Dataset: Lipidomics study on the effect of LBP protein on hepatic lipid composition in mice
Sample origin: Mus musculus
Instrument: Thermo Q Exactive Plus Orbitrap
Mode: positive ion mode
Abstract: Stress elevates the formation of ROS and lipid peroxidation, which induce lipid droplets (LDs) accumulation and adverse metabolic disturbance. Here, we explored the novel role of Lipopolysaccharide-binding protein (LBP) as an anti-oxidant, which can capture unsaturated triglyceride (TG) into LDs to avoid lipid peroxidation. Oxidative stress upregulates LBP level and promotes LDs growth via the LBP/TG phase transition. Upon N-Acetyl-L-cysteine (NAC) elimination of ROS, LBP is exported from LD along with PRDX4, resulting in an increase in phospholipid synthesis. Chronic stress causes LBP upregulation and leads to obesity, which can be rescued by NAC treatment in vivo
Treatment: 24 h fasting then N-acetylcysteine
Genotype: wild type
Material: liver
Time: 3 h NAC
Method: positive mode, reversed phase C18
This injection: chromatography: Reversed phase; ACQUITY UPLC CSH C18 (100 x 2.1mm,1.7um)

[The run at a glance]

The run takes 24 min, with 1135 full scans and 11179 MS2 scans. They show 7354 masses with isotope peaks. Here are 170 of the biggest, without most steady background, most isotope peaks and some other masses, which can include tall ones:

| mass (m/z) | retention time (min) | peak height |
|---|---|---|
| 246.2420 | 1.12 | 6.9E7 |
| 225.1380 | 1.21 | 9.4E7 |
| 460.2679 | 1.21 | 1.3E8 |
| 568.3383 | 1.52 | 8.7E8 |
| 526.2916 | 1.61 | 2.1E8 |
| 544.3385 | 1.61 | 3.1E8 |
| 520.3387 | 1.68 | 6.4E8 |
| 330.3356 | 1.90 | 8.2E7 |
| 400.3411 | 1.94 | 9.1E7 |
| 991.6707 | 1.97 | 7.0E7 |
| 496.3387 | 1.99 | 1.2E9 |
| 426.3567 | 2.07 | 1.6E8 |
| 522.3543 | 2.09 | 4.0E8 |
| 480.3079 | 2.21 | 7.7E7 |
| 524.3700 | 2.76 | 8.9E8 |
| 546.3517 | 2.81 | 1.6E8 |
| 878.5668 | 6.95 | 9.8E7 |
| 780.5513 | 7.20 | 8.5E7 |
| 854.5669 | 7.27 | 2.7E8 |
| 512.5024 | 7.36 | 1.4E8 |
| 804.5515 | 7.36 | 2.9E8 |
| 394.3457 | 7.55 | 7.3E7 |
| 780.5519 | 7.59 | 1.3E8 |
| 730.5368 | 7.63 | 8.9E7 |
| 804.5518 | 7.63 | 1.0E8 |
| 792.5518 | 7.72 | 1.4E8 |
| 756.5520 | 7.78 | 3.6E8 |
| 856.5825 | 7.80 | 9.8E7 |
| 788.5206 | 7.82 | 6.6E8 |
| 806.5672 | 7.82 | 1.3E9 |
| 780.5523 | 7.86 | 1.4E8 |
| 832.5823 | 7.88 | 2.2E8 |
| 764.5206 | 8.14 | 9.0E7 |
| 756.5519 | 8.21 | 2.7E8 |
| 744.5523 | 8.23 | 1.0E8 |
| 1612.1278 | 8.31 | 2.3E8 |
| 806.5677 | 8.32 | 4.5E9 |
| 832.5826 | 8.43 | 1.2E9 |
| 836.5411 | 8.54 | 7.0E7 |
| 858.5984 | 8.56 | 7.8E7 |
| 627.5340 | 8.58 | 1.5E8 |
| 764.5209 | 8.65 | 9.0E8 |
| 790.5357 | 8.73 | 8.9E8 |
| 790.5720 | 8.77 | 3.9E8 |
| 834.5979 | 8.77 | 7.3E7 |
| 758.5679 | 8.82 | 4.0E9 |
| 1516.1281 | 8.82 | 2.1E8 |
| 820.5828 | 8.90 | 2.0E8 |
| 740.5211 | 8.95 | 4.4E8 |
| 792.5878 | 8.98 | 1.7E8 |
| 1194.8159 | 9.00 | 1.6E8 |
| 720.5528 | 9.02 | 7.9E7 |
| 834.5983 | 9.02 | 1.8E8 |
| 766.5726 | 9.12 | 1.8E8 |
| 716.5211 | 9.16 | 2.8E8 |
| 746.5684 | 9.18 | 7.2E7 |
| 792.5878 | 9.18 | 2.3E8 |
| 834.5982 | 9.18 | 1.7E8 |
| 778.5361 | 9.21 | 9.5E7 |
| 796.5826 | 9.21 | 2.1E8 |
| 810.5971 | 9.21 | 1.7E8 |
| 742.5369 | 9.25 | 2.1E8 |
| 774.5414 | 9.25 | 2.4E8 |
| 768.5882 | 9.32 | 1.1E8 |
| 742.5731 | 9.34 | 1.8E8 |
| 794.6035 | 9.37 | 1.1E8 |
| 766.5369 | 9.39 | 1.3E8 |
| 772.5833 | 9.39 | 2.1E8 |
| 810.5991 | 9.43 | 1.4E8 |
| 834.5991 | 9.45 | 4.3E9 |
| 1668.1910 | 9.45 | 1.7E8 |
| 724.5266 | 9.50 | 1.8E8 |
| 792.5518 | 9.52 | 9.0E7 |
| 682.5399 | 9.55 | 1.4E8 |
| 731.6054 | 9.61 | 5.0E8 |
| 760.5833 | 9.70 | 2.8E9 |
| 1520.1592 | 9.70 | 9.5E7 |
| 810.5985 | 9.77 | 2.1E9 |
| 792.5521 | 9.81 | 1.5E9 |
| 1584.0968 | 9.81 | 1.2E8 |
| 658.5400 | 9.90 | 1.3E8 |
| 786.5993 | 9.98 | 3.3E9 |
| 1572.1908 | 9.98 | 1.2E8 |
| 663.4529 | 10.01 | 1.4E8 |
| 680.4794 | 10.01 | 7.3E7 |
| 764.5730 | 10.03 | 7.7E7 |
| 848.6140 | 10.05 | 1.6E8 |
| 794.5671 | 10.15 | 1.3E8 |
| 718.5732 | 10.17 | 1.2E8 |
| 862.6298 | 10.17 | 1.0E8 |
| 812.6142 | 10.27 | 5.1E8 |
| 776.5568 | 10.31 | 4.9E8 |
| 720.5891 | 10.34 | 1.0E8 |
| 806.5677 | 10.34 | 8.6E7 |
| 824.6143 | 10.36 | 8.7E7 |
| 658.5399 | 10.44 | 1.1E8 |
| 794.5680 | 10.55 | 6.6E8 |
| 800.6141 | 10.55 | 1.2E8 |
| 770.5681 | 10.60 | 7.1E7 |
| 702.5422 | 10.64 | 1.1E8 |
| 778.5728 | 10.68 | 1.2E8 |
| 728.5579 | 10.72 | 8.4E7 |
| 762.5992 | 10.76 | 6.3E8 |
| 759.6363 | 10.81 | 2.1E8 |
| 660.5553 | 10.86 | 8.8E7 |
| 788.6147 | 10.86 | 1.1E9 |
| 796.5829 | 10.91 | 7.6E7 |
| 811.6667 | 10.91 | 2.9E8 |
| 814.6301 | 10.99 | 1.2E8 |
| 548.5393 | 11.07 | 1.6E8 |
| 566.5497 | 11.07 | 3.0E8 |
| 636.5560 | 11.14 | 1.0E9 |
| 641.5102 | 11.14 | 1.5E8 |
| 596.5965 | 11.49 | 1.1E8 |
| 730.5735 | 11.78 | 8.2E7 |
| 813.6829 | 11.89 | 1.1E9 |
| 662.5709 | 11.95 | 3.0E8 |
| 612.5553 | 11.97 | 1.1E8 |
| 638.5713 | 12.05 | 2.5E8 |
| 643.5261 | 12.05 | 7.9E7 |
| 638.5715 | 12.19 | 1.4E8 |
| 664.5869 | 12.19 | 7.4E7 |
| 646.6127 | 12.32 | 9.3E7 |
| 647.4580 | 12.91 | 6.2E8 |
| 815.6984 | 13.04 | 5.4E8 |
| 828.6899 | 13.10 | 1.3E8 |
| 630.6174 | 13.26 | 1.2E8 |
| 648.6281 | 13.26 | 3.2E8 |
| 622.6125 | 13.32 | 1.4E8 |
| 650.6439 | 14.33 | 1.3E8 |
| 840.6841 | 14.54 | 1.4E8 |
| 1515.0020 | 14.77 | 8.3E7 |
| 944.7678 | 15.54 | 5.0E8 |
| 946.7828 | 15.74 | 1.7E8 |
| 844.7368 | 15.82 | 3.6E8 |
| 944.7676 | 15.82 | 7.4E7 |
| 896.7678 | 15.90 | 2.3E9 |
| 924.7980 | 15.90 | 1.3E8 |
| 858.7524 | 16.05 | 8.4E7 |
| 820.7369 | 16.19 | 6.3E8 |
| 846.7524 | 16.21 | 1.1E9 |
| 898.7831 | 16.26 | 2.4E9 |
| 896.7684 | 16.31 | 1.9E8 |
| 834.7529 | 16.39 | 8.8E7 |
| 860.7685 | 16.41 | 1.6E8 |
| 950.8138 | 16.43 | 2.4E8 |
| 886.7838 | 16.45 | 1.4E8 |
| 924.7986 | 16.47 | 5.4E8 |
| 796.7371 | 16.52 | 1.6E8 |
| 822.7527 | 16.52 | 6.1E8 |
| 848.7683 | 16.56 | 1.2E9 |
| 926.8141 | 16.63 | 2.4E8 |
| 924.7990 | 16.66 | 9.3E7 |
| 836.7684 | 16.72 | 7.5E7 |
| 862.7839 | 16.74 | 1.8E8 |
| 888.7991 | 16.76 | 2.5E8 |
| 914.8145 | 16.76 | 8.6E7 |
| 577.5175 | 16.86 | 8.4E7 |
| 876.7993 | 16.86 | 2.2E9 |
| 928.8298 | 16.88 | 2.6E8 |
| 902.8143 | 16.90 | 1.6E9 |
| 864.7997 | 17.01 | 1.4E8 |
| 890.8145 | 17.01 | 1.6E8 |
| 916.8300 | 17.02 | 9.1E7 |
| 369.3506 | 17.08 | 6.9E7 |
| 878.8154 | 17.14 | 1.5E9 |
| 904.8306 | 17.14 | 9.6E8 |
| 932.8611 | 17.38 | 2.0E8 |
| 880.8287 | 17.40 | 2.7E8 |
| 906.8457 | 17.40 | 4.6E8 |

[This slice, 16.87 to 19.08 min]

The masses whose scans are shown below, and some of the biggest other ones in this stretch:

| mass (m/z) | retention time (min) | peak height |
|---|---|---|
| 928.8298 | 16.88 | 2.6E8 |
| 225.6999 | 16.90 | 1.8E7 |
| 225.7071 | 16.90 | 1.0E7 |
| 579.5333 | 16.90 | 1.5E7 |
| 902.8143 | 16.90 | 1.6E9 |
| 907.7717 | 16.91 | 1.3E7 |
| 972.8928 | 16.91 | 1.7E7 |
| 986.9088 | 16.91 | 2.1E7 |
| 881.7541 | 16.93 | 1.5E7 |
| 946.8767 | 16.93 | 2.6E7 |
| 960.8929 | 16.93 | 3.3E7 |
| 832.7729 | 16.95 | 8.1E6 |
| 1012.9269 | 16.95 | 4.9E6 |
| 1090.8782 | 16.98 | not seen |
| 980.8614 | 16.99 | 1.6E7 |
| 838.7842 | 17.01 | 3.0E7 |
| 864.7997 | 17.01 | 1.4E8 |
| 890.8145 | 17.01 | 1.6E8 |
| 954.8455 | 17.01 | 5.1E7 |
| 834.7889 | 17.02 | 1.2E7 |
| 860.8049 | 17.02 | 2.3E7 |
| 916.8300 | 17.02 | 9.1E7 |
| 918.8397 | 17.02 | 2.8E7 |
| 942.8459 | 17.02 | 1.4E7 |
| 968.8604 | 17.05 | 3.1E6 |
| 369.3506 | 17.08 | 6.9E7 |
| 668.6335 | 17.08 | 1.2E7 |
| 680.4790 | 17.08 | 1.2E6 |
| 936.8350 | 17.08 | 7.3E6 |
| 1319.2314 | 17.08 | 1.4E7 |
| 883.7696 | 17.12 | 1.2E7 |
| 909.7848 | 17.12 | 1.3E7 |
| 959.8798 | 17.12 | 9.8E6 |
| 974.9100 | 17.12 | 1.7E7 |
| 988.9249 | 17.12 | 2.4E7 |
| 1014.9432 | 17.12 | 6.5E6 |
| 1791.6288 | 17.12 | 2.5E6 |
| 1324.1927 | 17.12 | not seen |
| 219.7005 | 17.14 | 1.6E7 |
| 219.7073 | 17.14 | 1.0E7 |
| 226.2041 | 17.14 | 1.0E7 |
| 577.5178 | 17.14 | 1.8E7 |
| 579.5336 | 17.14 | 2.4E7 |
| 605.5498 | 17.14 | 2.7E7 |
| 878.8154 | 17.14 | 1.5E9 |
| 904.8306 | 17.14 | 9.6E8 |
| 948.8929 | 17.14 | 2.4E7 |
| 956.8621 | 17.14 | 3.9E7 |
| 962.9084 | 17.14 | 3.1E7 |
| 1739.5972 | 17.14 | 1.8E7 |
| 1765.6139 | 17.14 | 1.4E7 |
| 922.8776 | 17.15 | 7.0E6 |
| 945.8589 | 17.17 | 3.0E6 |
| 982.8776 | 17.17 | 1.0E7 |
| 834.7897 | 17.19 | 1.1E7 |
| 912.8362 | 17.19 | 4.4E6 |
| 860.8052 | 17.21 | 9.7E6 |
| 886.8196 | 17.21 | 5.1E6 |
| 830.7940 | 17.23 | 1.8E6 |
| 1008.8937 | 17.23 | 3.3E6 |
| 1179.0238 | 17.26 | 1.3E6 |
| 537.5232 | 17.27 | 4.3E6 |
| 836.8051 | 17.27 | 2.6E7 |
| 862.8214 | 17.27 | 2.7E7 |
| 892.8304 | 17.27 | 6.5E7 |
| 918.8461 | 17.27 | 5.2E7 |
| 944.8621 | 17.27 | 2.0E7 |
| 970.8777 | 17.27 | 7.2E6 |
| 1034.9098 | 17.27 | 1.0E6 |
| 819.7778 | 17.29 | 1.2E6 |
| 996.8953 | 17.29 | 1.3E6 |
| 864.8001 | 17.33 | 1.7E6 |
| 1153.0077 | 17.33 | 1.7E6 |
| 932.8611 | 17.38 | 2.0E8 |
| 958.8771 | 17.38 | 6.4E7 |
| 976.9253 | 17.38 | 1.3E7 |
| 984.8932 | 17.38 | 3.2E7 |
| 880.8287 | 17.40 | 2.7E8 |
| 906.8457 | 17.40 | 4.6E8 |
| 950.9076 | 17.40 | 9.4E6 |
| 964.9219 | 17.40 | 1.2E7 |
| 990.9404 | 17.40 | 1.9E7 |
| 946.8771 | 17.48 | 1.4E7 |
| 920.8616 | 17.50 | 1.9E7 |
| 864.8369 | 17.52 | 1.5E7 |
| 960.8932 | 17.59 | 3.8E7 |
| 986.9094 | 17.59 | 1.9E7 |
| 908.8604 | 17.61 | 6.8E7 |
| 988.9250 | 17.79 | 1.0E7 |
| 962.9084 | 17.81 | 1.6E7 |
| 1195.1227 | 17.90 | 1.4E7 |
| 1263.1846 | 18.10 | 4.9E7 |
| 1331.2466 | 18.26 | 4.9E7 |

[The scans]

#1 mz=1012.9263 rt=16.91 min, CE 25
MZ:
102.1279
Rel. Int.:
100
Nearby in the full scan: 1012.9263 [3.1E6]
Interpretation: Tentative composition C65H122NO6+. Confidence 0.88.

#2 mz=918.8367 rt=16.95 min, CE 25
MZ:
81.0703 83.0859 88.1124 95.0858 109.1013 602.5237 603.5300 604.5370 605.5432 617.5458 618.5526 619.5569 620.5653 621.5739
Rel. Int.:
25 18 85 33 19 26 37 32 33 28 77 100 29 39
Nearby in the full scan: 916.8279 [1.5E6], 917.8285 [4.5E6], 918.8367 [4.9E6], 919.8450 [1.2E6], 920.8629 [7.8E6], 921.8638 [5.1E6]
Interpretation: Ion formula C58H110NO6+; adduct and structure open. The selected precursor is its M+2 isotope peak.

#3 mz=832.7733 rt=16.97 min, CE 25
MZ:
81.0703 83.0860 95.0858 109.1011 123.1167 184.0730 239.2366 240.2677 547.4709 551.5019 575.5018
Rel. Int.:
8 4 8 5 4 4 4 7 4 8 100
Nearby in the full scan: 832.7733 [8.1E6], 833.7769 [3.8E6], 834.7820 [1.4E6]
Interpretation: C53H102NO5+; most likely C53H98O5 as [M+NH4]+. No structure assigned. Confidence 0.83.
Peak assignments:
  m/z 81.0703 C6H9+
  m/z 95.0858 C7H11+
  m/z 109.1011 C8H13+
  m/z 239.2366 C16H31O+
  m/z 551.5019 C35H67O4+
  m/z 575.5018 C37H67O4+

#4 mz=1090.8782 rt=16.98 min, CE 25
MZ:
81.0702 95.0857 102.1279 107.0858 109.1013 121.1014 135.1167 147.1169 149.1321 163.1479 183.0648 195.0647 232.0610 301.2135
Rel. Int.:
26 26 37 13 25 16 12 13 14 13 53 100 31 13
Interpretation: By mass alone: 163.1479 C12H19+, 149.1321 C11H17+, 147.1169 C11H15+, 135.1167 C10H15+, 121.1014 C9H13+, 109.1013 C8H13+, 107.0858 C8H11+, 102.1279 C6H16N+, 95.0857 C7H11+, 81.0702 C6H9+. No formula scored well. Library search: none.

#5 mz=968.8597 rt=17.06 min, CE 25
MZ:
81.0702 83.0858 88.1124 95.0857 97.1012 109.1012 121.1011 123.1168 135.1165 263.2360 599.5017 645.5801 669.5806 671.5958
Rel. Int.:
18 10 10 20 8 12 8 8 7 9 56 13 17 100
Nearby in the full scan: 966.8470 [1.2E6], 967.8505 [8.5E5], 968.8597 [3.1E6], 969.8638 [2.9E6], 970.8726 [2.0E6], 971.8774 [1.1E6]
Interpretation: C62H114NO6+; most likely C62H110O6 as [M+NH4]+. No structure assigned. Confidence 0.99. Class: Glycerolipids.
Peak assignments:
  m/z 81.0702 C6H9+
  m/z 83.0858 C6H11+
  m/z 95.0857 C7H11+
  m/z 97.1012 C7H13+
  m/z 109.1012 C8H13+
  m/z 121.1011 C9H13+
  m/z 123.1168 C9H15+
  m/z 135.1165 C10H15+
  m/z 599.5017 C39H67O4+
  m/z 645.5801 C42H77O4+
  m/z 669.5806 C44H77O4+
  m/z 671.5958 C44H79O4+

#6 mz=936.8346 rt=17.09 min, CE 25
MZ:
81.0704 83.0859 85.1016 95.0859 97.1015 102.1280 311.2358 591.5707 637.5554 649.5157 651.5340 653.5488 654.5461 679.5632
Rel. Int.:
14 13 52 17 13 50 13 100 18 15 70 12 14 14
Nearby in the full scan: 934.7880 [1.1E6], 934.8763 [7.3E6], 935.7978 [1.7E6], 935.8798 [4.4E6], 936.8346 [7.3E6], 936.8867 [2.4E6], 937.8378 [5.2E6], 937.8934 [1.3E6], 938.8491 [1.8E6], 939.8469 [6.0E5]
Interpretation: Ion formula C61H110NO5+; adduct and structure open. Confidence 0.93.
Peak assignments:
  m/z 81.0704 C6H9+
  m/z 83.0859 C6H11+
  m/z 85.1016 C6H13+
  m/z 95.0859 C7H11+
  m/z 97.1015 C7H13+
  m/z 591.5707 C39H75O3+
  m/z 637.5554 C43H73O3+
  m/z 651.5340 C43H71O4+
  m/z 653.5488 C43H73O4+
  m/z 654.5461 C42H72NO4+

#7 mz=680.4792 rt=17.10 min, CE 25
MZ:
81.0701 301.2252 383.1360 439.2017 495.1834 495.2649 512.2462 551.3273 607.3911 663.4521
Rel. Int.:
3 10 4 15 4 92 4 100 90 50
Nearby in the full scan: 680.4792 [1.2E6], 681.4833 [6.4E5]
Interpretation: Likely Tris(2,4-di-tert-butylphenyl)phosphate, CC(C)(C)c1ccc(OP(=O)(Oc2ccc(C(C)(C)C)cc2C(C)(C)C)Oc2ccc(C(C)(C)C)cc2C(C)(C)C)c(C(C)(C)C)c1 or a close isomer (C42H63O4P, [M+NH4]+). Confidence 0.76. Class: Organic phosphoric acids and derivatives.
Structure candidates for C42H63O4P [M+NH4]+, most likely first:
  Tris(2,4-di-tert-butylphenyl)phosphate, CC(C)(C)c1ccc(OP(=O)(Oc2ccc(C(C)(C)C)cc2C(C)(C)C)Oc2ccc(C(C)(C)C)cc2C(C)(C)C)c(C(C)(C)C)c1 (36%)
  tris(3,5-ditert-butylphenyl) phosphate, CC(C)(C)c1cc(OP(=O)(Oc2cc(C(C)(C)C)cc(C(C)(C)C)c2)Oc2cc(C(C)(C)C)cc(C(C)(C)C)c2)cc(C(C)(C)C)c1 (4%)
  something else (60%)
Peak assignments:
  m/z 495.2649 C30H40O4P+ loss of C12H27N
  m/z 551.3273 C34H48O4P+ loss of C8H19N
  m/z 607.3911 C38H56O4P+ loss of C4H11N
  m/z 663.4521 C42H64O4P+ loss of NH3

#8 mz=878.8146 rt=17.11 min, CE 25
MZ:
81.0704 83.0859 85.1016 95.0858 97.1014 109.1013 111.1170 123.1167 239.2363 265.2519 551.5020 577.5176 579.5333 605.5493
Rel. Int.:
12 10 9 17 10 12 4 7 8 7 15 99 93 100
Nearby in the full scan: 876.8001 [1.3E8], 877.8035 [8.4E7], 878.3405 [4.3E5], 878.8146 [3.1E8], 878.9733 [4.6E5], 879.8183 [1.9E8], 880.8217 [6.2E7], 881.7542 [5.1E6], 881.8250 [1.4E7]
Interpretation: Level 3: TG 52:1 | C55H104O6 | [M+NH4]+.
Peak assignments:
  m/z 81.0704 C6H9+
  m/z 83.0859 C6H11+
  m/z 85.1016 C6H13+
  m/z 95.0858 C7H11+
  m/z 97.1014 C7H13+
  m/z 109.1013 C8H13+
  m/z 111.1170 C8H15+
  m/z 123.1167 C9H15+
  m/z 239.2363 C16H31O+
  m/z 265.2519 C18H33O+
  m/z 551.5020 C35H67O4+
  m/z 577.5176 C37H69O4+
  m/z 579.5333 C37H71O4+
  m/z 605.5493 C39H73O4+

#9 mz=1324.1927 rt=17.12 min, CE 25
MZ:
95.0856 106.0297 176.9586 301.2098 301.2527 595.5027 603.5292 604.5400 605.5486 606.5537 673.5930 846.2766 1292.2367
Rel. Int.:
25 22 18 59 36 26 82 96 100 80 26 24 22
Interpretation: Ion formula C90H156NaO4+; adduct and structure open. Another ion of the same compound would help confirm this. Much of the strong signal is not assigned to this ion.

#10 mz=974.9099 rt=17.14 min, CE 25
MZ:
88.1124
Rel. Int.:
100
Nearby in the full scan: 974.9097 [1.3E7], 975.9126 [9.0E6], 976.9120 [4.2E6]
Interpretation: Tentative composition C62H120NO6+. Confidence 0.78.

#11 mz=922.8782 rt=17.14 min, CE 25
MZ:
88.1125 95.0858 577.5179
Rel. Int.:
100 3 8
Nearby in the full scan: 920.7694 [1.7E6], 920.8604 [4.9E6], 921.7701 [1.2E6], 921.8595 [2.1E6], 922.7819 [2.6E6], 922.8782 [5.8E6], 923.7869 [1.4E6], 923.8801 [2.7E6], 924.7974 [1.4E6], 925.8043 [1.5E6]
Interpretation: Tentative composition C58H116NO6+. This scan alone may not settle the call. Confidence 0.70.

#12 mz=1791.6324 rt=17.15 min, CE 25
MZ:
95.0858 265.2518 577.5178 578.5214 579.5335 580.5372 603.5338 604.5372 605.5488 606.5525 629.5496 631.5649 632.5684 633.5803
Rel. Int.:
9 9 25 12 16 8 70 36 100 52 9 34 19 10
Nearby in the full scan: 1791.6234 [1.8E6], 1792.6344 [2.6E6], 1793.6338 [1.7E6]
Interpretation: Ion formula C114H216NO12+; adduct and structure open. Another ion of the same compound would help confirm this. Much of the strong signal is not assigned to this ion.

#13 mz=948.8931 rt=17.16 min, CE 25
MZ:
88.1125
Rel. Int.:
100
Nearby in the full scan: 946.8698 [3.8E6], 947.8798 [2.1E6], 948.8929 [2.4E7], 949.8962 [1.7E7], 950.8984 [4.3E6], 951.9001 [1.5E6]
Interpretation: Tentative composition C60H118NO6+. Confidence 0.82.

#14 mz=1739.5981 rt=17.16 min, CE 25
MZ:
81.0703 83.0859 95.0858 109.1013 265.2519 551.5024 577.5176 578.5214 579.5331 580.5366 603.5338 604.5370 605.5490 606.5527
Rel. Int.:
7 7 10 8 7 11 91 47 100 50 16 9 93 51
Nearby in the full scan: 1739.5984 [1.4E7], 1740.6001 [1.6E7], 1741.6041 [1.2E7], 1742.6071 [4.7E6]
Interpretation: Comes out with scan 8, and the two masses fit one molecule, C55H104O6, as [M+NH4]+ there and [2M+NH4]+ here. That would make the ion C110H212NO12+.

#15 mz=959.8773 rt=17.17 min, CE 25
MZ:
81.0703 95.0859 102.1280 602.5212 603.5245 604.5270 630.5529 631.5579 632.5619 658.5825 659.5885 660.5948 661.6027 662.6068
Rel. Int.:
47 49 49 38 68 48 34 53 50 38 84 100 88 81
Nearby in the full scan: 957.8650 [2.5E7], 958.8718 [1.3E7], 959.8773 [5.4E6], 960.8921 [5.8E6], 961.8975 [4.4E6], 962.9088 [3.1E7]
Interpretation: Ion formula C61H116NO6+; adduct and structure open. Confidence 0.92. Class: Glycerolipids. The selected precursor is its M+1 isotope peak.

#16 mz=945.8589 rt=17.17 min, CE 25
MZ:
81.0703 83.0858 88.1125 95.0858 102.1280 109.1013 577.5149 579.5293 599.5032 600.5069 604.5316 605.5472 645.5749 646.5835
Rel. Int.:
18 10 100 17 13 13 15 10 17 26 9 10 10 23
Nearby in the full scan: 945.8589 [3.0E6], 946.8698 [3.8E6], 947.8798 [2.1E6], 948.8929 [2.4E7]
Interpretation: Tentative composition C59H113N2O6+. Another ion of the same compound would help confirm this. Confidence 0.81.
Peak assignments:
  m/z 81.0703 C6H9+
  m/z 83.0858 C6H11+
  m/z 88.1125 C5H14N+
  m/z 95.0858 C7H11+
  m/z 102.1280 C6H16N+
  m/z 109.1013 C8H13+
  m/z 577.5149 C32H69N2O6+
  m/z 604.5316 C38H70NO4+
  m/z 605.5472 C34H73N2O6+

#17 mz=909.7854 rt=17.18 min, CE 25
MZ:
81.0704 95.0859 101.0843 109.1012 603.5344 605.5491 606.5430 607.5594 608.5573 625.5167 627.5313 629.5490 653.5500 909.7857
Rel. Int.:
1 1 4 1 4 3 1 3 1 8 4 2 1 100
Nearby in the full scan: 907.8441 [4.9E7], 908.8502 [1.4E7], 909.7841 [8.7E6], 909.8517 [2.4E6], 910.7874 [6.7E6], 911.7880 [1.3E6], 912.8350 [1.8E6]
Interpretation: C57H106NaO6+; most likely C57H106O6 as [M+Na]+. No structure assigned. Confidence 0.90.
Peak assignments:
  m/z 81.0704 C6H9+
  m/z 95.0859 C7H11+
  m/z 109.1012 C8H13+
  m/z 625.5167 C39H70NaO4+
  m/z 627.5313 C39H72NaO4+
  m/z 653.5500 C41H74NaO4+
  m/z 909.7857 precursor

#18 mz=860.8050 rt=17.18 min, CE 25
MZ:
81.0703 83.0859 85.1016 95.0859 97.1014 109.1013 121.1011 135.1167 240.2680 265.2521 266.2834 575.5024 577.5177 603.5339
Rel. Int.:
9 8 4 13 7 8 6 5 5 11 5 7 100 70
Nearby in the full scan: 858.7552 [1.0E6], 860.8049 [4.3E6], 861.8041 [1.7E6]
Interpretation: C55H106NO5+; most likely C55H102O5 as [M+NH4]+. No structure assigned. Confidence 0.97.
Peak assignments:
  m/z 81.0703 C6H9+
  m/z 83.0859 C6H11+
  m/z 85.1016 C6H13+
  m/z 95.0859 C7H11+
  m/z 97.1014 C7H13+
  m/z 109.1013 C8H13+
  m/z 121.1011 C9H13+
  m/z 135.1167 C10H15+
  m/z 240.2680 C16H34N+
  m/z 265.2521 C18H33O+
  m/z 575.5024 C37H67O4+
  m/z 577.5177 C37H69O4+
  m/z 603.5339 C39H71O4+

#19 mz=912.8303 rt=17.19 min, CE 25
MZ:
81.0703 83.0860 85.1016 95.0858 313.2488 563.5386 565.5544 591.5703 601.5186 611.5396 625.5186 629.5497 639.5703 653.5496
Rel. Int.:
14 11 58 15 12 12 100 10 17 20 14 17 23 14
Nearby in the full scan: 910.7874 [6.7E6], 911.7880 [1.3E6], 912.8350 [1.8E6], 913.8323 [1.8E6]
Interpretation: Tentative composition C59H110NO5+.
Peak assignments:
  m/z 81.0703 C6H9+
  m/z 83.0860 C6H11+
  m/z 85.1016 C6H13+
  m/z 95.0858 C7H11+
  m/z 563.5386 C37H71O3+
  m/z 565.5544 C37H73O3+
  m/z 591.5703 C39H75O3+
  m/z 601.5186 C39H69O4+
  m/z 611.5396 C41H71O3+
  m/z 629.5497 C41H73O4+
  m/z 639.5703 C43H75O3+

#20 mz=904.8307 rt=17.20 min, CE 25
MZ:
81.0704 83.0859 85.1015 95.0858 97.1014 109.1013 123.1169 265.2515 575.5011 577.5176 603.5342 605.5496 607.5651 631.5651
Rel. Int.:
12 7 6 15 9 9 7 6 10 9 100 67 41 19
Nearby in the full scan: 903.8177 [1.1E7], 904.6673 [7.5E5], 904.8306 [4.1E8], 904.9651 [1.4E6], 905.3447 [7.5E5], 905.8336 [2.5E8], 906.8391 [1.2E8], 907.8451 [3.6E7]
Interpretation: Elutes with scan 17, and together they fit one molecule, C57H106O6, as [M+Na]+ there and [M+NH4]+ here. triacylglycerol; TG 54:2; C57H106O6; [M+NH4]+.
Peak assignments:
  m/z 81.0704 C6H9+
  m/z 83.0859 C6H11+
  m/z 85.1015 C6H13+
  m/z 95.0858 C7H11+
  m/z 97.1014 C7H13+
  m/z 109.1013 C8H13+
  m/z 123.1169 C9H15+
  m/z 577.5176 C37H69O4+
  m/z 603.5342 C39H71O4+
  m/z 605.5496 C39H73O4+
  m/z 607.5651 C39H75O4+
  m/z 631.5651 C41H75O4+

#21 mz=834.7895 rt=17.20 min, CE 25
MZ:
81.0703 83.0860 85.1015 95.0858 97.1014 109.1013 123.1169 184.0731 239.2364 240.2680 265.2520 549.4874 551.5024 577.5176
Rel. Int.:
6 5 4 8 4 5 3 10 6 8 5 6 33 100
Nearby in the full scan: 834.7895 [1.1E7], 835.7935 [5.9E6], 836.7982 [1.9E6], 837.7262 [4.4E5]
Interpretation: Tentative composition C53H104NO5+.
Peak assignments:
  m/z 81.0703 C6H9+
  m/z 83.0860 C6H11+
  m/z 95.0858 C7H11+
  m/z 97.1014 C7H13+
  m/z 109.1013 C8H13+
  m/z 239.2364 C16H31O+
  m/z 240.2680 C16H34N+
  m/z 265.2520 C18H33O+
  m/z 549.4874 C35H65O4+
  m/z 551.5024 C35H67O4+
  m/z 577.5176 C37H69O4+

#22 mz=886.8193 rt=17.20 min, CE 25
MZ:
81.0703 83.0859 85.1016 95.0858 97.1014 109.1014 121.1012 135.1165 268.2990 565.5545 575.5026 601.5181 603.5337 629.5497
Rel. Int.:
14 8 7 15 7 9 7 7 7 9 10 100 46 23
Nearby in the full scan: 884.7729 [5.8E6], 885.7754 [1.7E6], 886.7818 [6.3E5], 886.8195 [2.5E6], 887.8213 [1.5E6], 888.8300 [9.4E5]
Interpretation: C57H108NO5+; most likely C57H104O5 as [M+NH4]+. No structure assigned. Confidence 0.83.
Peak assignments:
  m/z 81.0703 C6H9+
  m/z 83.0859 C6H11+
  m/z 85.1016 C6H13+
  m/z 95.0858 C7H11+
  m/z 97.1014 C7H13+
  m/z 109.1014 C8H13+
  m/z 121.1012 C9H13+
  m/z 135.1165 C10H15+
  m/z 565.5545 C37H73O3+
  m/z 575.5026 C37H67O4+
  m/z 601.5181 C39H69O4+
  m/z 603.5337 C39H71O4+
  m/z 629.5497 C41H73O4+

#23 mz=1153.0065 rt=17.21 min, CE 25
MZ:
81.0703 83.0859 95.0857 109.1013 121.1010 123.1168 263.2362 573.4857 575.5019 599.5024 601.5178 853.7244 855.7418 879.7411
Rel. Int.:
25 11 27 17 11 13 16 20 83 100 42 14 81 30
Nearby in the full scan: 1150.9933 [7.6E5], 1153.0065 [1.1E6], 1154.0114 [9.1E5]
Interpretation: Tentative composition C73H134NO8+.

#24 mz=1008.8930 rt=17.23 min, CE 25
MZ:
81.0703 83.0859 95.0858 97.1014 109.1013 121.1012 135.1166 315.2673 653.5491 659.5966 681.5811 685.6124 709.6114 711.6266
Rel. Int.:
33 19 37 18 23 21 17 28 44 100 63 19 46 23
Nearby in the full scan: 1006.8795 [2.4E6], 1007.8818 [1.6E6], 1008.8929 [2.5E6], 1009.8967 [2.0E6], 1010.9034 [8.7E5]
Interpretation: [M+NH4]+ of TG 62:6, C65H114O6 (rule-based lipid annotation).
Peak assignments:
  m/z 81.0703 C6H9+
  m/z 83.0859 C6H11+
  m/z 95.0858 C7H11+
  m/z 97.1014 C7H13+
  m/z 109.1013 C8H13+
  m/z 121.1012 C9H13+
  m/z 135.1166 C10H15+
  m/z 653.5491 C43H73O4+
  m/z 659.5966 C43H79O4+
  m/z 681.5811 C45H77O4+
  m/z 685.6124 C45H81O4+
  m/z 709.6114 C47H81O4+
  m/z 711.6266 C47H83O4+

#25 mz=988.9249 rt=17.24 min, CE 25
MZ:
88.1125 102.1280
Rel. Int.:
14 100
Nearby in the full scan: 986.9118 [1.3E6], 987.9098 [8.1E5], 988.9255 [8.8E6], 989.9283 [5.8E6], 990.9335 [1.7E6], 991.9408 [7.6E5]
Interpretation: Tentative composition C63H122NO6+. Confidence 0.80.

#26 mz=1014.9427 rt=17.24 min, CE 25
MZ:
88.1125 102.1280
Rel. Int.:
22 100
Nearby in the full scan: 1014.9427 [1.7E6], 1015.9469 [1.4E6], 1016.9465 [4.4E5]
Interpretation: Ion formula C65H124NO6+; adduct and structure open. Confidence 0.91.

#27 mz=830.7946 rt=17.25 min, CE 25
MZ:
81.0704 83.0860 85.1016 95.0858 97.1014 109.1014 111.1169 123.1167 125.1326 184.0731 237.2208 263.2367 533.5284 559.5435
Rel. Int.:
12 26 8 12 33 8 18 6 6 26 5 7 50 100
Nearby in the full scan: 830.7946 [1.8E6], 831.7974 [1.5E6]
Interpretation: By mass alone: 125.1326 C9H17+, 123.1167 C9H15+, 111.1169 C8H15+, 109.1014 C8H13+, 97.1014 C7H13+, 95.0858 C7H11+, 85.1016 C6H13+, 83.0860 C6H11+, 81.0704 C6H9+. No formula scored well. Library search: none. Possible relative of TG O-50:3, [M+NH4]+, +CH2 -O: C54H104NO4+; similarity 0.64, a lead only.

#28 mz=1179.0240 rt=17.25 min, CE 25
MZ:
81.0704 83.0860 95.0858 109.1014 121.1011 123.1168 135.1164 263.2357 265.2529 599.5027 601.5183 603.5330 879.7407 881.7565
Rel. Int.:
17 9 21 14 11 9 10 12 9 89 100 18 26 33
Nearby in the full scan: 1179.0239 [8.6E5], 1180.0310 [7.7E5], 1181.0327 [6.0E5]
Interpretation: C75H136NO8+; most likely C75H132O8 as [M+NH4]+. No structure assigned. Much of the strong signal is not assigned to this ion.

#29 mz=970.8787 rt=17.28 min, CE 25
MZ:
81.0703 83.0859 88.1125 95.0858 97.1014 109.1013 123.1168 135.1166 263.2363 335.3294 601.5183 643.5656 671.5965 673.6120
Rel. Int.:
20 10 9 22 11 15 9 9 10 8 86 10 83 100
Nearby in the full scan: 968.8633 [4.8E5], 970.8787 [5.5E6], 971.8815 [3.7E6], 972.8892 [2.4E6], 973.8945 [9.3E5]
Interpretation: Tentative composition C62H116NO6+.
Peak assignments:
  m/z 81.0703 C6H9+
  m/z 83.0859 C6H11+
  m/z 95.0858 C7H11+
  m/z 97.1014 C7H13+
  m/z 109.1013 C8H13+
  m/z 123.1168 C9H15+
  m/z 135.1166 C10H15+
  m/z 263.2363 C18H31O+
  m/z 601.5183 C39H69O4+
  m/z 643.5656 C42H75O4+
  m/z 671.5965 C44H79O4+
  m/z 673.6120 C44H81O4+

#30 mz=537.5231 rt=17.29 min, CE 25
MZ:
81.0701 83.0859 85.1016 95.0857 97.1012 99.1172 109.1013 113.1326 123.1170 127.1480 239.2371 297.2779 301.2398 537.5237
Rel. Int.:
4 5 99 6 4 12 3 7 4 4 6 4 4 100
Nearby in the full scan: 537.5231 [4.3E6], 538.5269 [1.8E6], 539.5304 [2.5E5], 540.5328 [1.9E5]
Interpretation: Tentative formulas, best first: C35H69O3+, score 0.87. Top candidate: [M+H]+ of C35H68O3. If C35H69O3+: assigned ions: 239.2371 C16H31O+, 113.1326 C8H17+, 99.1172 C7H15+, 95.0857 C7H11+, 85.1016 C6H13+, 83.0859 C6H11+, 81.0701 C6H9+. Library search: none.

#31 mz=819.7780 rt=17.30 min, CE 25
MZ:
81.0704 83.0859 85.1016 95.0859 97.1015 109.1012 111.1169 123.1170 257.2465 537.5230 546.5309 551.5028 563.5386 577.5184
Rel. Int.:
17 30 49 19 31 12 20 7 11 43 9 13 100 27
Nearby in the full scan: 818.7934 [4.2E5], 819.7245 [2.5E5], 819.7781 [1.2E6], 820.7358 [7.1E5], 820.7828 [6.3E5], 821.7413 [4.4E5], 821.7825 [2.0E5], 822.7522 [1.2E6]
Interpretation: C53H103O5+; most likely C53H102O5 as [M+H]+. No structure assigned. Confidence 0.97.
Peak assignments:
  m/z 81.0704 C6H9+
  m/z 83.0859 C6H11+
  m/z 85.1016 C6H13+
  m/z 95.0859 C7H11+
  m/z 97.1015 C7H13+
  m/z 109.1012 C8H13+
  m/z 111.1169 C8H15+
  m/z 123.1170 C9H15+
  m/z 537.5230 C35H69O3+
  m/z 551.5028 C35H67O4+
  m/z 563.5386 C37H71O3+
  m/z 577.5184 C37H69O4+

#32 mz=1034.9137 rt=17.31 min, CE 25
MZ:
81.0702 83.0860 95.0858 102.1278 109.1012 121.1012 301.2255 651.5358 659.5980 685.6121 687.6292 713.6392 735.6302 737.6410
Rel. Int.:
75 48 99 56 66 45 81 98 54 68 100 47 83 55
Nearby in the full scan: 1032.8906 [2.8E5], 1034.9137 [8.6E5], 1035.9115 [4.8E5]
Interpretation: Ion formula C67H120NO6+; adduct and structure open. Confidence 0.96.
Peak assignments:
  m/z 81.0702 C6H9+
  m/z 83.0860 C6H11+
  m/z 95.0858 C7H11+
  m/z 109.1012 C8H13+
  m/z 121.1012 C9H13+
  m/z 651.5358 C43H71O4+
  m/z 659.5980 C43H79O4+
  m/z 685.6121 C45H81O4+
  m/z 687.6292 C45H83O4+
  m/z 735.6302 C49H83O4+

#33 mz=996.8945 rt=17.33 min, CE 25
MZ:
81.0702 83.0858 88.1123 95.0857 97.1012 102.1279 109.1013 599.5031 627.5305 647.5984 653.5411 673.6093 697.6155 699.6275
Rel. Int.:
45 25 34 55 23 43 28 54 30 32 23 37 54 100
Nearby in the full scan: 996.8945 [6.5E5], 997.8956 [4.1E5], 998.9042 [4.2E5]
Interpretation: Ion formula C64H118NO6+; adduct and structure open. Confidence 0.98. Class: Glycerolipids.
Peak assignments:
  m/z 81.0702 C6H9+
  m/z 83.0858 C6H11+
  m/z 95.0857 C7H11+
  m/z 97.1012 C7H13+
  m/z 109.1013 C8H13+
  m/z 599.5031 C39H67O4+
  m/z 647.5984 C42H79O4+
  m/z 653.5411 C42H71NO4+•
  m/z 697.6155 C46H81O4+
  m/z 699.6275 C46H83O4+

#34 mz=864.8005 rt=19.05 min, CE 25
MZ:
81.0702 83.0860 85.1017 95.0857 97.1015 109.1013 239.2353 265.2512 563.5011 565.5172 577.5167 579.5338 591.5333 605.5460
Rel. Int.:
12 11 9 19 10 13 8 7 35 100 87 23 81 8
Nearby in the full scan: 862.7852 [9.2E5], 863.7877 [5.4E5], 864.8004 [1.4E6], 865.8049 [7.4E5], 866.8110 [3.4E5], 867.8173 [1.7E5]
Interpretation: Level 3: TG 51:1 | C54H102O6 | [M+NH4]+.
Peak assignments:
  m/z 81.0702 C6H9+
  m/z 83.0860 C6H11+
  m/z 85.1017 C6H13+
  m/z 95.0857 C7H11+
  m/z 97.1015 C7H13+
  m/z 109.1013 C8H13+
  m/z 579.5338 C37H71O4+
  m/z 591.5333 C38H71O4+

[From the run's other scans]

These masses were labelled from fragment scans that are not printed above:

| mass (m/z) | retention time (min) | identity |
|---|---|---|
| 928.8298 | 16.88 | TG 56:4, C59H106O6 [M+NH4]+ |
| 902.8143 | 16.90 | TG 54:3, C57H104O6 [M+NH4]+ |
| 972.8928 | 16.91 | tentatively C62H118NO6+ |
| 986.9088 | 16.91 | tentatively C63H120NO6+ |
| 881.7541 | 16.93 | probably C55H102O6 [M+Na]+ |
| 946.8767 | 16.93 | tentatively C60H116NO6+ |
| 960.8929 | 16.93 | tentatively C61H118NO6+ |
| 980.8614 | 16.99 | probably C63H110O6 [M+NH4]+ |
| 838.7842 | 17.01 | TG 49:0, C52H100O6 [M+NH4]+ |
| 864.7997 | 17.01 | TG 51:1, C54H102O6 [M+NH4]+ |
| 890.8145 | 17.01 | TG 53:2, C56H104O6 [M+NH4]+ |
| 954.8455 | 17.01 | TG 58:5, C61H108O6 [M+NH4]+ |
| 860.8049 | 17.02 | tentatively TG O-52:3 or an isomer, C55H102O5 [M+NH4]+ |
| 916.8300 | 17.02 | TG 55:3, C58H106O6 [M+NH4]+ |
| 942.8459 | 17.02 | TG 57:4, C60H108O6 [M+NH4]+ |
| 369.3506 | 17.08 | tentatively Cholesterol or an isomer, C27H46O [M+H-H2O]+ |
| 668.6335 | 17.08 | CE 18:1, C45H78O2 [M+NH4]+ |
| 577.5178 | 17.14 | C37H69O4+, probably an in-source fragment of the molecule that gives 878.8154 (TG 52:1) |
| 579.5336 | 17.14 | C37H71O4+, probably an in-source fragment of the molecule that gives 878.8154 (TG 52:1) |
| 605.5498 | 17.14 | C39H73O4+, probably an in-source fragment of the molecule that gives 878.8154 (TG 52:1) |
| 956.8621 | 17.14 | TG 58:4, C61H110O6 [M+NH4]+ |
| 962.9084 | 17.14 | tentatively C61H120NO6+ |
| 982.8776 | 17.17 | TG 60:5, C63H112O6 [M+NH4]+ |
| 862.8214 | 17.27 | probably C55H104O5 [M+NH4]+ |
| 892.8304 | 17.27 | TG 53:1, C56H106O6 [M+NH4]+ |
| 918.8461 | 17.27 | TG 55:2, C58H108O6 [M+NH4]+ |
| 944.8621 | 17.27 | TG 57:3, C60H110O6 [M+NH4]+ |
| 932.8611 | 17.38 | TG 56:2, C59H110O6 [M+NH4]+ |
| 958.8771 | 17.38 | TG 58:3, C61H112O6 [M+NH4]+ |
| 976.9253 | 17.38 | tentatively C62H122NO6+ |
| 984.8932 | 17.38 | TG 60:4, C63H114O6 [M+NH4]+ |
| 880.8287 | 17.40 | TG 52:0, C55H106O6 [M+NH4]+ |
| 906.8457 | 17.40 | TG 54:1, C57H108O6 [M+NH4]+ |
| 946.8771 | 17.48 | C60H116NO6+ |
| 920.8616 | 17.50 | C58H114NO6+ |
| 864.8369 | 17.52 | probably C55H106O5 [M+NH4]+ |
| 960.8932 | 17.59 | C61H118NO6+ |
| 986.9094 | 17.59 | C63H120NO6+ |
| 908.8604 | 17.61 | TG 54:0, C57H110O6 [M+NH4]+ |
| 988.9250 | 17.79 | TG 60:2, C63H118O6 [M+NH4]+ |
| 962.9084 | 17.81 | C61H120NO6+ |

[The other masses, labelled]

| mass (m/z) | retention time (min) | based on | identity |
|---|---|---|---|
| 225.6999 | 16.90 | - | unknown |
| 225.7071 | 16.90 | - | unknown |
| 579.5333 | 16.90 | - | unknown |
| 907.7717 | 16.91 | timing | probably [M+Na]+ of the molecule that gives 902.8143 (TG 54:3) |
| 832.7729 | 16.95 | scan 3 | probably C53H98O5 [M+NH4]+ |
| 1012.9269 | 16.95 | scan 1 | tentatively C65H122NO6+ |
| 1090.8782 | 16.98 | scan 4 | unknown |
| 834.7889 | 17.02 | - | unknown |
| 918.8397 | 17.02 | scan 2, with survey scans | probably an isotope peak of 916.8300 |
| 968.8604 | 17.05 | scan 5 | probably C62H110O6 [M+NH4]+ |
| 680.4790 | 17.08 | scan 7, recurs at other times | likely Tris(2,4-di-tert-butylphenyl)phosphate or an isomer, C42H63O4P [M+NH4]+, usually a lab contaminant (perhaps background, or a peak's tail) |
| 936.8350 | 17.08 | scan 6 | C61H110NO5+ |
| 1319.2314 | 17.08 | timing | probably [2M+NH4]+ of the molecule that gives 668.6335 (CE 18:1) |
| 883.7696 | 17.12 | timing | probably [M+Na]+ of the molecule that gives 878.8154 (TG 52:1) |
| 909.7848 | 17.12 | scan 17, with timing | probably [M+Na]+ of the molecule that gives 904.8306 (TG 54:2) |
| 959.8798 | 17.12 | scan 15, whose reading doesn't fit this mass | unknown |
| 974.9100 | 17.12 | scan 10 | tentatively C62H120NO6+ |
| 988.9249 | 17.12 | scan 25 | tentatively C63H122NO6+ |
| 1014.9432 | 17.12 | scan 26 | C65H124NO6+ |
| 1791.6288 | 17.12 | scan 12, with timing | probably [2M+NH4]+ of the molecule that gives 904.8306 (TG 54:2) |
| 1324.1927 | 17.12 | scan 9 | probably C90H156NaO4+ (the spectrum may be mixed) (not in the survey scan, so doubtful) |
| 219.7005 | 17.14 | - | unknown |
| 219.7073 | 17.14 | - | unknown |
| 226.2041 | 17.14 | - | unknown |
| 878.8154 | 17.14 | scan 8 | TG 52:1, C55H104O6 [M+NH4]+ |
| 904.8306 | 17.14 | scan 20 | TG 54:2, C57H106O6 [M+NH4]+ |
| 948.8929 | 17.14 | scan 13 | tentatively C60H118NO6+ |
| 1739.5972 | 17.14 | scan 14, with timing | probably [2M+NH4]+ of the molecule that gives 878.8154 (TG 52:1) |
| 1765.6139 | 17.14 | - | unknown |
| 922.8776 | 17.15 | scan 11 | tentatively C58H116NO6+ |
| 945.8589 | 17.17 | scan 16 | tentatively C59H113N2O6+ |
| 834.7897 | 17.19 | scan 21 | tentatively C53H104NO5+ |
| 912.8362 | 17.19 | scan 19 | tentatively C59H110NO5+ |
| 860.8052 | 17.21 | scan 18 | probably C55H102O5 [M+NH4]+ |
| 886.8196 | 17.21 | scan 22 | probably C57H104O5 [M+NH4]+ |
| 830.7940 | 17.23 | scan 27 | unknown |
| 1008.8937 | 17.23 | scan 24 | TG 62:6, C65H114O6 [M+NH4]+ |
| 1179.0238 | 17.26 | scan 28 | probably C75H132O8 [M+NH4]+ (the spectrum may be mixed) |
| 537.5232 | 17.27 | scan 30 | unknown |
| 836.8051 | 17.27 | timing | probably [M+NH4]+ of the molecule that gives 819.7778 (C53H102O5) |
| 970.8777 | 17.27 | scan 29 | tentatively C62H116NO6+ |
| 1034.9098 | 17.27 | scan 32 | C67H120NO6+ |
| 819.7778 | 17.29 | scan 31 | probably C53H102O5 [M+H]+ |
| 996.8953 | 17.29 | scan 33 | C64H118NO6+ |
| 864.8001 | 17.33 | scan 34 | TG 51:1, C54H102O6 [M+NH4]+ |
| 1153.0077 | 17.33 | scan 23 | tentatively C73H134NO8+ |
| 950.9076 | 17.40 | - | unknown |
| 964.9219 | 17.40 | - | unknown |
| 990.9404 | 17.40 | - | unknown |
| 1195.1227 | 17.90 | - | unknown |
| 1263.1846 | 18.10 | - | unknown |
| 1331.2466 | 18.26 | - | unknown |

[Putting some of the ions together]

- At 16.90 min, 2 masses probably come from one molecule, TG 54:3 (C57H104O6): 902.8143 [M+NH4]+ and 907.7717 [M+Na]+.
- At 17.08 min, 2 masses probably come from one molecule, CE 18:1 (C45H78O2): 668.6335 [M+NH4]+ and 1319.2314 [2M+NH4]+.
- At 17.14 min, 6 masses probably come from one molecule, TG 52:1 (C55H104O6): 878.8154 [M+NH4]+, 883.7696 [M+Na]+, 1739.5972 [2M+NH4]+, 577.5178 fragment, 579.5336 fragment and 605.5498 fragment.
- At 17.14 min, 3 masses probably come from one molecule, TG 54:2 (C57H106O6): 904.8306 [M+NH4]+, 909.7848 [M+Na]+ and 1791.6288 [2M+NH4]+.
- At 17.29 min, 2 masses probably come from one molecule, C53H102O5: 819.7778 [M+H]+ and 836.8051 [M+NH4]+.